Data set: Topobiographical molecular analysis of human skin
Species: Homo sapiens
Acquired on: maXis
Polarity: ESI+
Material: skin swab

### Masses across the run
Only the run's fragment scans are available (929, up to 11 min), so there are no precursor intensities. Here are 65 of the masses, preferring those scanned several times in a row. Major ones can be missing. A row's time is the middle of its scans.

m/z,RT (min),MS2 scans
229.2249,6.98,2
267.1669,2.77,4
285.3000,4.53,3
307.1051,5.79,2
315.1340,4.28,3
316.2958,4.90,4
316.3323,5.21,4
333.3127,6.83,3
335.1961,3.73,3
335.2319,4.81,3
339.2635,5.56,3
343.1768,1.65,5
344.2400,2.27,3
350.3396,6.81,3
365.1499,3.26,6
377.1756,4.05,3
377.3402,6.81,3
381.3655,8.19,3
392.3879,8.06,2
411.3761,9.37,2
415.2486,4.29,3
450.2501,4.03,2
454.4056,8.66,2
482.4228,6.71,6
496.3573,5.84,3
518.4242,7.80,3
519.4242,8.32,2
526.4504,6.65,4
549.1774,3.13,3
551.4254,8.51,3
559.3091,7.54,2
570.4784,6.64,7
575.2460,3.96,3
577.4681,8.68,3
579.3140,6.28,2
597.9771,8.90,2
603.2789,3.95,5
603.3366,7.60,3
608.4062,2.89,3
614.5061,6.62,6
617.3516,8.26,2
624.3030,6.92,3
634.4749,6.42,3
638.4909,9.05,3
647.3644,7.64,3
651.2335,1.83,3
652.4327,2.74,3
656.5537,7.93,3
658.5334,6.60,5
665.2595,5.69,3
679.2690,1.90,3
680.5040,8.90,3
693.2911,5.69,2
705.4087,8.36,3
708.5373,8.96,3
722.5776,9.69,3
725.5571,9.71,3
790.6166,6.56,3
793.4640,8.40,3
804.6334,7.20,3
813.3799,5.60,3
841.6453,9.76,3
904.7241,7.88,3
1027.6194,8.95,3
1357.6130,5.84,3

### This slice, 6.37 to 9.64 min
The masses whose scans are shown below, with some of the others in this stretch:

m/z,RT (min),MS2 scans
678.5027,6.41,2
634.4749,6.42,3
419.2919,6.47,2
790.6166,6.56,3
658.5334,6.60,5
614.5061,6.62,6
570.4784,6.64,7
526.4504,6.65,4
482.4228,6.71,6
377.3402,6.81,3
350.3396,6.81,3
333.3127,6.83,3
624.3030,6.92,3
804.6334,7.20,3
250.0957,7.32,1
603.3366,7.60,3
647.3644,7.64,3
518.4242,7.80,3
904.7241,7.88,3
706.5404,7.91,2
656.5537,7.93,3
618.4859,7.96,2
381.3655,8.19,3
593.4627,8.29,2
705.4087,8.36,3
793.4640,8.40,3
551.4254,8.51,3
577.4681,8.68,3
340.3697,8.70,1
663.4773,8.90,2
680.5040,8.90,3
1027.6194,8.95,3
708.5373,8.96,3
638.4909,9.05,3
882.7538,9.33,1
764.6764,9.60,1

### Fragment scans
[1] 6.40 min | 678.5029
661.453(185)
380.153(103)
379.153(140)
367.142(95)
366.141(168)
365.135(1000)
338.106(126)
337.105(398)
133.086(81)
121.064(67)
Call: Best ion formula, uncertain: C36H73NO8P+. This scan alone may not settle the call.

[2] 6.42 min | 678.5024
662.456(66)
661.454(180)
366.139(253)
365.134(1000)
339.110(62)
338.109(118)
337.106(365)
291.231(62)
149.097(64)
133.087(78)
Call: Best ion formula, uncertain: C36H73NO8P+. This scan alone may not settle the call. Estimated probability 0.82.
Peak formulas, by exact mass: m/z 291.231 C19H31O2+

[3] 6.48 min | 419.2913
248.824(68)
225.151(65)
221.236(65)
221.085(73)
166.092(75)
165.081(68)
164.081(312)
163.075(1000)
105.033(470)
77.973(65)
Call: Best ion formula, uncertain: C24H39N2O4+. Estimated probability 0.69.
Peak formulas, by exact mass: m/z 163.075 C10H11O2+ | m/z 105.033 C7H5O+

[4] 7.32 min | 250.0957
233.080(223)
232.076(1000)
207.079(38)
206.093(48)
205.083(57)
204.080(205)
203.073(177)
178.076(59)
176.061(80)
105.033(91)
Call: Likely metal adduct ion. Estimated probability 0.75.

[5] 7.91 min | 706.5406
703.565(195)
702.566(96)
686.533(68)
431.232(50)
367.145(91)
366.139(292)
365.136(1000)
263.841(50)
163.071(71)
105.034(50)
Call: Best ion formula, uncertain: C38H77NO8P+.

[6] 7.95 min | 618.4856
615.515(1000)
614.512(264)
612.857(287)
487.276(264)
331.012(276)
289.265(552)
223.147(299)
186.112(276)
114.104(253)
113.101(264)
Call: Best ion formula, uncertain: C36H69KNO4+. This ion alone may not settle the call.

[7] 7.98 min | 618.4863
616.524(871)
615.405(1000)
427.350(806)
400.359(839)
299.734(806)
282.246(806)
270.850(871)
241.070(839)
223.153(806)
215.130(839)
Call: Best ion formula, uncertain: C36H69KNO4+. This ion alone may not settle the call.

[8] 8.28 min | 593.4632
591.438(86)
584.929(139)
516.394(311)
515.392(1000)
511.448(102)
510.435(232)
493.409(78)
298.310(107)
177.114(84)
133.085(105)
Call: Best ion formula, uncertain: C32H65O9+. This ion alone may not settle the call. Estimated probability 0.59.
Peak formulas, by exact mass: m/z 515.392 C29H55O7+ | m/z 493.409 C27H57O7+ (C5H8O2 lost)

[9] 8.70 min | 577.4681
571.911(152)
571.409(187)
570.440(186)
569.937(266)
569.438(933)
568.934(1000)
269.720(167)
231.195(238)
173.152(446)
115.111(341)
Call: Best ion formula, uncertain: C32H65O8+.

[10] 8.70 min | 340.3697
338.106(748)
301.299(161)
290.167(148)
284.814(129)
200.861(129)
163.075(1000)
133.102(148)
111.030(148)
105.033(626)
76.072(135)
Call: Best ion formula, uncertain: C21H46N3+.

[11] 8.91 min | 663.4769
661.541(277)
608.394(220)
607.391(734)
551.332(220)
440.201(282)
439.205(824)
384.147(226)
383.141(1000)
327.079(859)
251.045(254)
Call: Best ion formula, uncertain: C37H68NaO8+. This spectrum alone may not be enough to confirm it. Much of the strong signal is not assigned to this ion.

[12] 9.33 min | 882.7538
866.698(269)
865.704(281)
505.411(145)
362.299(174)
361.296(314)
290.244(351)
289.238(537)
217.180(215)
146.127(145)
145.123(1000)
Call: Best ion formula, uncertain: C56H100NO6+. Estimated probability 0.82.
Peak formulas, by exact mass: m/z 289.238 C16H33O4+ | m/z 217.180 C12H25O3+ | m/z 145.123 C8H17O2+

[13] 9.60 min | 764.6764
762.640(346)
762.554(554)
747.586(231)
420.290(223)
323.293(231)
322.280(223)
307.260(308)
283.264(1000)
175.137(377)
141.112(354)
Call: Best ion formula, uncertain: C47H90NO6+.

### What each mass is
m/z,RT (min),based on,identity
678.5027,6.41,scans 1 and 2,"tentatively C36H73NO8P+, in a PEG-type series, so probably a contaminant"
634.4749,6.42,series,"likely an ethoxylated polymer, in a series with steps of C2H4O"
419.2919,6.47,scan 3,tentatively C24H39N2O4+
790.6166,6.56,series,"likely an ethoxylated polymer, in a series with steps of C2H4O"
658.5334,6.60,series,"likely an ethoxylated polymer, in a series with steps of C2H4O"
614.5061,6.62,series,"likely an ethoxylated polymer, in a series with steps of C2H4O"
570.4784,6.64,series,"likely an ethoxylated polymer, in a series with steps of C2H4O"
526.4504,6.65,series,"likely an ethoxylated polymer, in a series with steps of C2H4O"
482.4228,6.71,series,"likely an ethoxylated polymer, in a series with steps of C2H4O"
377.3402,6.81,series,"likely an ethoxylated polymer, in a series with steps of C2H4O"
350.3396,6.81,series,"likely an ethoxylated polymer, in a series with steps of C2H4O"
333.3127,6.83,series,"likely an ethoxylated polymer, in a series with steps of C2H4O"
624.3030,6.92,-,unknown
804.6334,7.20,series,"likely an ethoxylated polymer, in a series with steps of C2H4O"
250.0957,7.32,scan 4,probably a metal adduct ion
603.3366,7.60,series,"likely an ethoxylated polymer, in a series with steps of C2H4O"
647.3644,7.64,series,"likely an ethoxylated polymer, in a series with steps of C2H4O"
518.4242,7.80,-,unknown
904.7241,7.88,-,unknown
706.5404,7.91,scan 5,tentatively C38H77NO8P+
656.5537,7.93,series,"likely an ethoxylated polymer, in a series with steps of C2H4O"
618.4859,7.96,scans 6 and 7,tentatively C36H69KNO4+
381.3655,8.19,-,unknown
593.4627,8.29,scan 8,tentatively C32H65O9+
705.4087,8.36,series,"likely an ethoxylated polymer, in a series with steps of C2H4O"
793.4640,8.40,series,"likely an ethoxylated polymer, in a series with steps of C2H4O"
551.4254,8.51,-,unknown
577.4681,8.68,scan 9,tentatively C32H65O8+
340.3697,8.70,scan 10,tentatively C21H46N3+
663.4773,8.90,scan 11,tentatively C37H68NaO8+ (the spectrum may be mixed)
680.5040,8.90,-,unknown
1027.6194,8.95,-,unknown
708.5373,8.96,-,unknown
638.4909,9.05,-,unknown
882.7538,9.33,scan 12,tentatively C56H100NO6+
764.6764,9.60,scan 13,tentatively C47H90NO6+